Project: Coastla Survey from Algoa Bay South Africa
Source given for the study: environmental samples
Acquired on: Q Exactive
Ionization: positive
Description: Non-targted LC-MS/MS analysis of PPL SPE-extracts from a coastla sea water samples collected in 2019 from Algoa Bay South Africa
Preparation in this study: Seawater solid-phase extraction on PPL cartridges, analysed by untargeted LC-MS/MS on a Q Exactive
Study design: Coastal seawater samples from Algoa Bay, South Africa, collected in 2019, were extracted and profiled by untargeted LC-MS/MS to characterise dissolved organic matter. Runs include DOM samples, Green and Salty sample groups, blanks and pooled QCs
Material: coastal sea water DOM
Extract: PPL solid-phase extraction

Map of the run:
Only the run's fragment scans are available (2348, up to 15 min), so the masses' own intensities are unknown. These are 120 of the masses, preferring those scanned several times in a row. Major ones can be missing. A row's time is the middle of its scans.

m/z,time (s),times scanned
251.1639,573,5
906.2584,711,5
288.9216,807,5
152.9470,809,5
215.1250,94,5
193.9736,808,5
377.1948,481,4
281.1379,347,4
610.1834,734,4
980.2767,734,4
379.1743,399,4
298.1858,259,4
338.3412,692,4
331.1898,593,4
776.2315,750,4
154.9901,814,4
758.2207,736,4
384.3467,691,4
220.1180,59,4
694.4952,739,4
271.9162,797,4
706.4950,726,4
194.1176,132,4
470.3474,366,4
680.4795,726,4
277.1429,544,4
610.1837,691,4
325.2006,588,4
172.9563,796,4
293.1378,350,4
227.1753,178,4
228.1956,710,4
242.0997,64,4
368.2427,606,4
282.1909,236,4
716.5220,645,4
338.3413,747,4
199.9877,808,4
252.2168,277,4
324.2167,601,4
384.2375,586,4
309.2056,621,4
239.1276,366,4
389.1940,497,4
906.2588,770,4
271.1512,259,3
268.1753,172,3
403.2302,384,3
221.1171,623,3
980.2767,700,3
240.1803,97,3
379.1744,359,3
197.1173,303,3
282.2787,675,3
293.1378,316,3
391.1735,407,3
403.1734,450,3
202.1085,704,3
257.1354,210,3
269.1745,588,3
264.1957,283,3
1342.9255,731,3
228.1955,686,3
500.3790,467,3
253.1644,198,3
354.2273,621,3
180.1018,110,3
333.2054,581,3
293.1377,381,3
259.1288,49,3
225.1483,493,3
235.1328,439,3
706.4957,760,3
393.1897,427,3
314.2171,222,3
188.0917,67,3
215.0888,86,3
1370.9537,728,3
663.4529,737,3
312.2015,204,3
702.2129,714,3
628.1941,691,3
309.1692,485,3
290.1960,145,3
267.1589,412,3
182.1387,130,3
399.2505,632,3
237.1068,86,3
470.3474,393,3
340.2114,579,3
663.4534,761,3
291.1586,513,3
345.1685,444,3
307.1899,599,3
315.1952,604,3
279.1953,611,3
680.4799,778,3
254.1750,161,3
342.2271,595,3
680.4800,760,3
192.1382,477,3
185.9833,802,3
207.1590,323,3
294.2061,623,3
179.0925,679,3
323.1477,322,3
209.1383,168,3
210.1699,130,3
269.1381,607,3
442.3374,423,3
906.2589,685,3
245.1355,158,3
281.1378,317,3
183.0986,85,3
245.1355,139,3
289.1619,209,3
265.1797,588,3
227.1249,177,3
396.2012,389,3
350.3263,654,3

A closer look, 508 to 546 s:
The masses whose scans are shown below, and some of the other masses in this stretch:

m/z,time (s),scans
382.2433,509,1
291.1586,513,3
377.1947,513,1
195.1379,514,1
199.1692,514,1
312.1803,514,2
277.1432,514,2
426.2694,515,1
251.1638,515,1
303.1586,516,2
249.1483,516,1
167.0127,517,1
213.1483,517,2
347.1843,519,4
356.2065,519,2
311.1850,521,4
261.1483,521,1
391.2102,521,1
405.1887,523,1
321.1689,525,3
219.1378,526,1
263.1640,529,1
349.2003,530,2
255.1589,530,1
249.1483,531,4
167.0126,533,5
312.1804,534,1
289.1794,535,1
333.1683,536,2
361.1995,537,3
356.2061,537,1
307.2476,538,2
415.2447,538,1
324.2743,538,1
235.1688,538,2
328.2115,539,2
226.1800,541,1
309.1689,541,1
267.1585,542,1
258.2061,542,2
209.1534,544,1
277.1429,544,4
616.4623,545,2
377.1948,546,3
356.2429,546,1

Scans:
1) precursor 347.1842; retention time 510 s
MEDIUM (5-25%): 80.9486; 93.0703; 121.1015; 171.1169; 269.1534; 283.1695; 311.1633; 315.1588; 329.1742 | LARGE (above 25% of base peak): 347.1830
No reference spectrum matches. Formula: undetermined. Precursor loses H2O to 329.1742, CH4O to 315.1588, 2 H2O to 311.1633, CH2O2 + H2O to 283.1695. Low-mass fragments fit 171.1169 C13H15+, 121.1015 C9H13+, 93.0703 C7H9+.

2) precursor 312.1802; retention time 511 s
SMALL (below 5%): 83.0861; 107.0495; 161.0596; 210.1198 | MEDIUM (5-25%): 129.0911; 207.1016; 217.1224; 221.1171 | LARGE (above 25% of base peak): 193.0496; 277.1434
Likely formula C16H22O5 ([M+NH4]+, ion C16H26NO5+).
Annotated peaks:
83.0861 C6H11+
107.0495 C7H7O+
129.0911 C7H13O2+
207.1016 C12H15O3+
217.1224 C14H17O2+
221.1171 C13H17O3+ (C3H9NO2 lost)
277.1434 C16H21O4+ (H2O + NH3 lost)

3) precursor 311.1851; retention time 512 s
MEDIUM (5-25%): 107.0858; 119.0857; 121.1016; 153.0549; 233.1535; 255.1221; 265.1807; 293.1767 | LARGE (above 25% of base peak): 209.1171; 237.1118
Likely formula C17H26O5 ([M+H]+, ion C17H27O5+). This scan alone may not settle the call.
Annotated peaks:
107.0858 C8H11+
119.0857 C9H11+
121.1016 C9H13+
153.0549 C8H9O3+
209.1171 C12H17O3+
233.1535 C15H21O2+ (C2H6O3 lost)
237.1118 C13H17O4+ (C4H10O lost)
265.1807 C16H25O3+ (CH2O2 lost)
293.1767 C17H25O4+ (H2O lost)

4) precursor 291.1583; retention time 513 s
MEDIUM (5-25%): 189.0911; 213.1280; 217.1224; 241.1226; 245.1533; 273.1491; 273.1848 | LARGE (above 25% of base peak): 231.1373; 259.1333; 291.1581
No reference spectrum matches. Formula: undetermined. Precursor loses H2O to 273.1491, CH4O to 259.1333, CH2O2 to 245.1533, C2H4O2 to 231.1373.

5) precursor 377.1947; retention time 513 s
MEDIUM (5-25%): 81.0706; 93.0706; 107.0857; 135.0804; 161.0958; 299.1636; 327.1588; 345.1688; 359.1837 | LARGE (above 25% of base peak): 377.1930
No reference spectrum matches. Formula: undetermined. Precursor loses CH4O to 345.1688. Low-mass fragments fit 107.0857 C8H11+, 93.0706 C7H9+, 81.0706 C6H9+.

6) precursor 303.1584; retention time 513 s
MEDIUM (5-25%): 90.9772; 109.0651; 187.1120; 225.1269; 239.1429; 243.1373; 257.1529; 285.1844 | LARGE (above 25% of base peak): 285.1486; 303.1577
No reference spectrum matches. Formula: undetermined. Precursor loses H2O to 285.1486, CH2O2 to 257.1529, C2H4O2 to 243.1373, CH2O2 + H2O to 239.1429. Low-mass fragments fit 109.0651 C7H9O+.

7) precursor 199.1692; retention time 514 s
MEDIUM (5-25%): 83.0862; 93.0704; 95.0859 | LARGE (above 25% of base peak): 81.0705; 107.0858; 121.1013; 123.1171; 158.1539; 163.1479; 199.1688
Likely formula C12H22O2 ([M+H]+, ion C12H23O2+).
Annotated peaks:
81.0705 C6H9+
83.0862 C6H11+
93.0704 C7H9+
95.0859 C7H11+
107.0858 C8H11+
121.1013 C9H13+
123.1171 C9H15+ (C3H8O2 lost)
163.1479 C12H19+ (2 H2O lost)
199.1688 precursor

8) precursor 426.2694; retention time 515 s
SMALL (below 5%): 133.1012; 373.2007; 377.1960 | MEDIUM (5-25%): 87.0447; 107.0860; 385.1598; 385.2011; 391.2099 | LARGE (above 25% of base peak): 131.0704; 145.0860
Likely formula C19H36O9 ([M+NH4]+, ion C19H40NO9+).
Annotated peaks:
87.0447 C4H7O2+
107.0860 C8H11+
131.0704 C6H11O3+
145.0860 C7H13O3+

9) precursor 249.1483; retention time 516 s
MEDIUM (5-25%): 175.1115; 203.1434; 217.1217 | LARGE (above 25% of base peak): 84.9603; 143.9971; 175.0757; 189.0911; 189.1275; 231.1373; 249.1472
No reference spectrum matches. Formula: undetermined. Precursor loses CH4O to 217.1217, CH2O2 to 203.1434, C2H4O2 to 189.1275.

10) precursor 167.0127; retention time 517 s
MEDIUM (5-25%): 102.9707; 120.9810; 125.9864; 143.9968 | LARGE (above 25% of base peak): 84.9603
Likely inorganic or metal-containing ion.

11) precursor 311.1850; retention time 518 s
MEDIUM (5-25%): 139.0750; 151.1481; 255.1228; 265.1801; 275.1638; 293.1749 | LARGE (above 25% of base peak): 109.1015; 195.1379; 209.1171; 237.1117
Likely formula C17H26O5 ([M+H]+, ion C17H27O5+).
Annotated peaks:
109.1015 C8H13+
139.0750 C8H11O2+
151.1481 C11H19+
195.1379 C12H19O2+
209.1171 C12H17O3+
255.1228 C13H19O5+ (C4H8 lost)
265.1801 C16H25O3+ (CH2O2 lost)
275.1638 C17H23O3+ (2 H2O lost)
293.1749 C17H25O4+ (H2O lost)

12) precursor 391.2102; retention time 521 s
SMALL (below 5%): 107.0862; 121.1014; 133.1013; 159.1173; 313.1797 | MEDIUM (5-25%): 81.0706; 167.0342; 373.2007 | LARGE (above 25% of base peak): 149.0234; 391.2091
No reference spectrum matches. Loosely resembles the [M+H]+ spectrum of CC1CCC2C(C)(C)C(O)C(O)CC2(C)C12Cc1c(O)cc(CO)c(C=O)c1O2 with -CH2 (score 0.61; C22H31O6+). Candidate ion formulas, none certain: C22H31O6+ 0.83. If C22H31O6+: peaks explained: 373.2007 C22H29O5+, 313.1797 C20H25O3+, 167.0342 C8H7O4+, 159.1173 C12H15+, 149.0234 C8H5O3+, 121.1014 C9H13+, 107.0862 C8H11+, 81.0706 C6H9+.

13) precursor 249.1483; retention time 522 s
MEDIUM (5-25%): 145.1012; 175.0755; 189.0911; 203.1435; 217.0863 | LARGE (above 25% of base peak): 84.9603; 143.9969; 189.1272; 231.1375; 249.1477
Composition C15H21O3+; not identified further.
Annotated peaks:
145.1012 C11H13+
175.0755 C11H11O2+ (C4H10O lost)
189.0911 C12H13O2+ (C3H8O lost)
189.1272 C13H17O+ (C2H4O2 lost)
203.1435 C14H19O+ (CH2O2 lost)
249.1477 precursor
Possible structures for C15H20O3 [M+H]+ (probability):
Terrecyclic Acid, C=C1C(=O)CC2C3CCC(C(=O)O)C12CC3(C)C, p=0.31
C=C1C(=O)CC2C3CCC(C(=O)O)C12C(C)(C)C3, p=0.08
parthenolide, C=C1C(=O)OC2C1CCC(C)=CCCC1(C)OC21, p=0.03
not listed, p=0.58

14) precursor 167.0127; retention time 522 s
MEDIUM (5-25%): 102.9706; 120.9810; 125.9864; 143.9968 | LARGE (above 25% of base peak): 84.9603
Likely inorganic or metal-containing ion.

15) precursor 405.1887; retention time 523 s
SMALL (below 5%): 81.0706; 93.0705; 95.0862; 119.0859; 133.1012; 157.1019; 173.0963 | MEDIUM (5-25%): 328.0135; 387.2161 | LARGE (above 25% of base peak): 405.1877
Ion formula probably C20H30NaO7+.
Annotated peaks:
81.0706 C6H9+
93.0705 C7H9+
95.0862 C7H11+
119.0859 C9H11+
157.1019 C12H13+
173.0963 C12H13O+
405.1877 precursor

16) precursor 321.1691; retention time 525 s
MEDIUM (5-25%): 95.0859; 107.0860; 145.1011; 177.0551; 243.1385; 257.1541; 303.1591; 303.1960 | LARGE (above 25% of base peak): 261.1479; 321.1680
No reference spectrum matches. Formula: undetermined. Precursor loses H2O to 303.1591, C2H4O2 to 261.1479, CH2O2 + H2O to 257.1541. Low-mass fragments fit 145.1011 C11H13+, 107.0860 C8H11+, 95.0859 C7H11+.

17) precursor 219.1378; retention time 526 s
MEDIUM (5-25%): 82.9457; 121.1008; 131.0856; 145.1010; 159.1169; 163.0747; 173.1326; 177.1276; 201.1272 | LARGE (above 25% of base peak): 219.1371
Composition C14H19O2+; not identified further.
Annotated peaks:
121.1008 C9H13+ (C5H6O2 lost)
131.0856 C10H11+ (C4H8O2 lost)
145.1010 C11H13+ (C3H6O2 lost)
159.1169 C12H15+ (C2H4O2 lost)
173.1326 C13H17+ (CH2O2 lost)
177.1276 C12H17O+ (C2H2O lost)
201.1272 C14H17O+ (H2O lost)
219.1371 precursor

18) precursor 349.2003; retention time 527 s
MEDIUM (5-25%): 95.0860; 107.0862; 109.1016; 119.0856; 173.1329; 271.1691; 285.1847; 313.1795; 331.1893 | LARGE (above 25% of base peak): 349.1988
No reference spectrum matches. Formula: undetermined. Precursor loses 2 H2O to 313.1795, CH2O2 + H2O to 285.1847. Low-mass fragments fit 173.1329 C13H17+, 119.0856 C9H11+, 109.1016 C8H13+, 107.0862 C8H11+, 95.0860 C7H11+.

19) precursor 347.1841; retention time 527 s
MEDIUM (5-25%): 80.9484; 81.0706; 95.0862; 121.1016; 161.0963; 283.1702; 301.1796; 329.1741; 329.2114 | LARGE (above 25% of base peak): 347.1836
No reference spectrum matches. Formula: undetermined. Precursor loses H2O to 329.1741, CH2O2 to 301.1796, CH2O2 + H2O to 283.1702. Low-mass fragments fit 121.1016 C9H13+, 95.0862 C7H11+, 81.0706 C6H9+.

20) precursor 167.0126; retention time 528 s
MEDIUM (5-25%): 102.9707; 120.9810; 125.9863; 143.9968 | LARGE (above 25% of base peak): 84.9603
Likely inorganic or metal-containing ion.

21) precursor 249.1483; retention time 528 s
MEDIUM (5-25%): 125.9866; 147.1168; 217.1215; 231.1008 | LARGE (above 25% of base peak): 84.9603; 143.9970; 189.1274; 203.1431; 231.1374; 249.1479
Composition C15H21O3+; not identified further.
Annotated peaks:
147.1168 C11H15+
189.1274 C13H17O+ (C2H4O2 lost)
203.1431 C14H19O+ (CH2O2 lost)
249.1479 precursor

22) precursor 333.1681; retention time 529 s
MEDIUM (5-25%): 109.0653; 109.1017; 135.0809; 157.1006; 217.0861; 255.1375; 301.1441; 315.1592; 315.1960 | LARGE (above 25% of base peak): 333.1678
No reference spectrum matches. Formula: undetermined. Precursor loses H2O to 315.1592. Low-mass fragments fit 135.0809 C9H11O+, 109.1017 C8H13+, 109.0653 C7H9O+.

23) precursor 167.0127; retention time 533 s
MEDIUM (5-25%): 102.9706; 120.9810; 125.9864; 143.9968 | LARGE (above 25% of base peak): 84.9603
Likely inorganic or metal-containing ion.

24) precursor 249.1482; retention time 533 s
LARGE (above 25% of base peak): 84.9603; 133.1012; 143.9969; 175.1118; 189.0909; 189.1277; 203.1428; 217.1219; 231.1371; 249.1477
Composition C15H21O3+; not identified further.
Annotated peaks:
175.1118 C12H15O+ (C3H6O2 lost)
189.0909 C12H13O2+ (C3H8O lost)
189.1277 C13H17O+ (C2H4O2 lost)
203.1428 C14H19O+ (CH2O2 lost)
217.1219 C14H17O2+ (CH4O lost)
249.1477 precursor

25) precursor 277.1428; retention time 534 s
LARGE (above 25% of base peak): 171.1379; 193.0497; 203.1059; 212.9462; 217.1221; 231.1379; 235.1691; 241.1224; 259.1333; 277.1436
Composition C16H21O4+; not identified further.
Annotated peaks:
193.0497 C10H9O4+ (C6H12 lost)
217.1221 C14H17O2+ (C2H4O2 lost)
231.1379 C15H19O2+ (CH2O2 lost)
241.1224 C16H17O2+ (2 H2O lost)
259.1333 C16H19O3+ (H2O lost)
277.1436 precursor

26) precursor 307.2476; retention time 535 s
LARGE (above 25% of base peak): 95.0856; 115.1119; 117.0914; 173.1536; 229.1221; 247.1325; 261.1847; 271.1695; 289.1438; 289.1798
Likely formula C16H34O5 ([M+H]+, ion C16H35O5+).

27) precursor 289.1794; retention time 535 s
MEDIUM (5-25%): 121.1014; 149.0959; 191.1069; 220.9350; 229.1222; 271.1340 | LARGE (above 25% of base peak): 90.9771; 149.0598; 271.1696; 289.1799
Composition C18H25O3+; not identified further.
Annotated peaks:
121.1014 C9H13+
149.0598 C9H9O2+
149.0959 C10H13O+
191.1069 C12H15O2+ (C6H10O lost)
229.1222 C15H17O2+ (C3H8O lost)
271.1696 C18H23O2+ (H2O lost)
289.1799 precursor

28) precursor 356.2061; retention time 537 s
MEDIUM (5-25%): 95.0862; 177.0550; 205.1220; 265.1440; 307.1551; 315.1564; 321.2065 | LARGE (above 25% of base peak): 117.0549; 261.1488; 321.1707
Likely formula C18H26O6 ([M+NH4]+, ion C18H30NO6+).
Annotated peaks:
95.0862 C7H11+
117.0549 C5H9O3+
177.0550 C10H9O3+
205.1220 C13H17O2+
261.1488 C16H21O3+
265.1440 C15H21O4+ (C3H9NO2 lost)
307.1551 C17H23O5+
321.1707 C18H25O5+ (H2O + NH3 lost)

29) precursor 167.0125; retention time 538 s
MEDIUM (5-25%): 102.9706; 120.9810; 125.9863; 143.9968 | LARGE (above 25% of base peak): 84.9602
Likely inorganic or metal-containing ion.

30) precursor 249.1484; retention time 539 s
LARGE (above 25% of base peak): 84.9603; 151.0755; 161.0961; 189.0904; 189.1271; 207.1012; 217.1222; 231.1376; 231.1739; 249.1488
Likely formula C15H20O3 ([M+H]+, ion C15H21O3+). Likely class: Prenol lipids.
Annotated peaks:
151.0755 C9H11O2+ (C6H10O lost)
161.0961 C11H13O+ (C4H8O2 lost)
189.1271 C13H17O+ (C2H4O2 lost)
207.1012 C12H15O3+ (C3H6 lost)
217.1222 C14H17O2+ (CH4O lost)
231.1376 C15H19O2+ (H2O lost)
249.1488 precursor

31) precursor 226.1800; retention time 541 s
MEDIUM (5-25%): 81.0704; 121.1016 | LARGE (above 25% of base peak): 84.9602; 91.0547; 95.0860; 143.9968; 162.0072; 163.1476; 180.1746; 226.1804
Ion formula probably C13H24NO2+.
Annotated peaks:
81.0704 C6H9+
91.0547 C7H7+
95.0860 C7H11+
121.1016 C9H13+
163.1476 C12H19+ (CH5NO2 lost)
180.1746 C12H22N+ (CH2O2 lost)
226.1804 precursor

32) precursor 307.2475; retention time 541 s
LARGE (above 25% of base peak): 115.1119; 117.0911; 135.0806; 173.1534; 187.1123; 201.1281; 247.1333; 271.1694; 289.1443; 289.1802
Composition C16H35O5+; not identified further. This scan alone may not settle the call.

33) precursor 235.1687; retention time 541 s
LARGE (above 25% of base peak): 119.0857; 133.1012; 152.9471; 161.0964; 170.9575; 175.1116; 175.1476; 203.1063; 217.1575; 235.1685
Composition C15H23O2+; not identified further.
Annotated peaks:
119.0857 C9H11+
161.0964 C11H13O+ (C4H10O lost)
175.1116 C12H15O+ (C3H8O lost)
235.1685 precursor

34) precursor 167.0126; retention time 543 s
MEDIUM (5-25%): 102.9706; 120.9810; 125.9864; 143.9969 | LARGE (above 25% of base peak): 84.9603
Likely inorganic or metal-containing ion.

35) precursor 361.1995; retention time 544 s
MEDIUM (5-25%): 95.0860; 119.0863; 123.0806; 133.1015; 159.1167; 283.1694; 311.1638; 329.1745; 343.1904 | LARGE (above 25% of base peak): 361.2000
Ion formula probably C21H29O5+.
Annotated peaks:
95.0860 C7H11+
119.0863 C9H11+
123.0806 C8H11O+
159.1167 C12H15+
283.1694 C19H23O2+ (C2H6O3 lost)
311.1638 C20H23O3+
329.1745 C20H25O4+ (CH4O lost)
343.1904 C21H27O4+ (H2O lost)
361.2000 precursor

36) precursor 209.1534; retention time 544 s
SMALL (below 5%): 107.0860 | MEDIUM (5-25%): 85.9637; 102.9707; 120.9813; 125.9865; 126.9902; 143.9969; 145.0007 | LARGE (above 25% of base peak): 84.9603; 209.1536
Composition C13H21O2+; not identified further. This scan alone may not settle the call.

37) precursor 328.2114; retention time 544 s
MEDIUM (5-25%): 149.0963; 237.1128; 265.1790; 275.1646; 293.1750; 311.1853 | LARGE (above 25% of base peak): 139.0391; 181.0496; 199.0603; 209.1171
Likely formula C17H26O5 ([M+NH4]+, ion C17H30NO5+).
Annotated peaks:
139.0391 C7H7O3+
149.0963 C10H13O+
199.0603 C9H11O5+
209.1171 C12H17O3+
275.1646 C17H23O3+ (2 H2O + NH3 lost)
293.1750 C17H25O4+ (H2O + NH3 lost)
311.1853 C17H27O5+ (NH3 lost)

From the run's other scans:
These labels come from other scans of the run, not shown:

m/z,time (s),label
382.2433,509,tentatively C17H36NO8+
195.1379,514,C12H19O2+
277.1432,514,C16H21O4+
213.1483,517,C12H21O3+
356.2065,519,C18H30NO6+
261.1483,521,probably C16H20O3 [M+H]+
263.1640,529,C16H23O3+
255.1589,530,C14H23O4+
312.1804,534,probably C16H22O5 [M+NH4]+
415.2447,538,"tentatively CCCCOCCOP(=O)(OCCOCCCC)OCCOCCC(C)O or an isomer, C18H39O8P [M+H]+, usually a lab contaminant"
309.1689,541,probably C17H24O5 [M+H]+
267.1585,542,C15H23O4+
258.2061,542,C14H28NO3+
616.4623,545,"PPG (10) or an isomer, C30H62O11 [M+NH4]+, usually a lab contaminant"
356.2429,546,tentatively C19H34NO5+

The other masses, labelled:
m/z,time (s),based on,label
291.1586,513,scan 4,unknown
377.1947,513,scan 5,unknown
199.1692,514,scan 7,probably C12H22O2 [M+H]+
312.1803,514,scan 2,probably C16H22O5 [M+NH4]+
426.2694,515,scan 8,probably C19H36O9 [M+NH4]+
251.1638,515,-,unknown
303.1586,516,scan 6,unknown
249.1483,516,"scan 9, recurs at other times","unknown (perhaps background, or a peak's tail)"
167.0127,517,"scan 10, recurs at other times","probably an inorganic or metal-containing ion (perhaps background, or a peak's tail)"
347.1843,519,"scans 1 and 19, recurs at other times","unknown (perhaps background, or a peak's tail)"
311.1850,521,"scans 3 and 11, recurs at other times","probably C17H26O5 [M+H]+ (perhaps background, or a peak's tail)"
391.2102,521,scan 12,unknown
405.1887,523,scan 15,tentatively C20H30NaO7+
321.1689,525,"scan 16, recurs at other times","unknown (perhaps background, or a peak's tail)"
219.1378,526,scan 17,C14H19O2+
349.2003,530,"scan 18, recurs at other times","unknown (perhaps background, or a peak's tail)"
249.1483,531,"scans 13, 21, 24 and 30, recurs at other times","probably C15H20O3 [M+H]+ (perhaps background, or a peak's tail)"
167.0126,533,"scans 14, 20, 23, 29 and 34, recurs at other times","probably an inorganic or metal-containing ion (perhaps background, or a peak's tail)"
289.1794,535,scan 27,C18H25O3+
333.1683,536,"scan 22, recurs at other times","unknown (perhaps background, or a peak's tail)"
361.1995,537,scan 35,tentatively C21H29O5+
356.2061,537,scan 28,probably C18H26O6 [M+NH4]+
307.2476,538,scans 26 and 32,probably C16H34O5 [M+H]+
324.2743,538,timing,probably [M+NH4]+ of the molecule that gives 307.2476 (C16H34O5)
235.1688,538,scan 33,C15H23O2+
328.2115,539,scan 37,probably C17H26O5 [M+NH4]+
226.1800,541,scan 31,tentatively C13H24NO2+
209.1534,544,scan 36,probably C13H21O2+
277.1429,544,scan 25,C16H21O4+
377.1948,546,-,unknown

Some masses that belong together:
- At 538 s, 2 masses probably come from one molecule, C16H34O5: 307.2476 [M+H]+ and 324.2743 [M+NH4]+.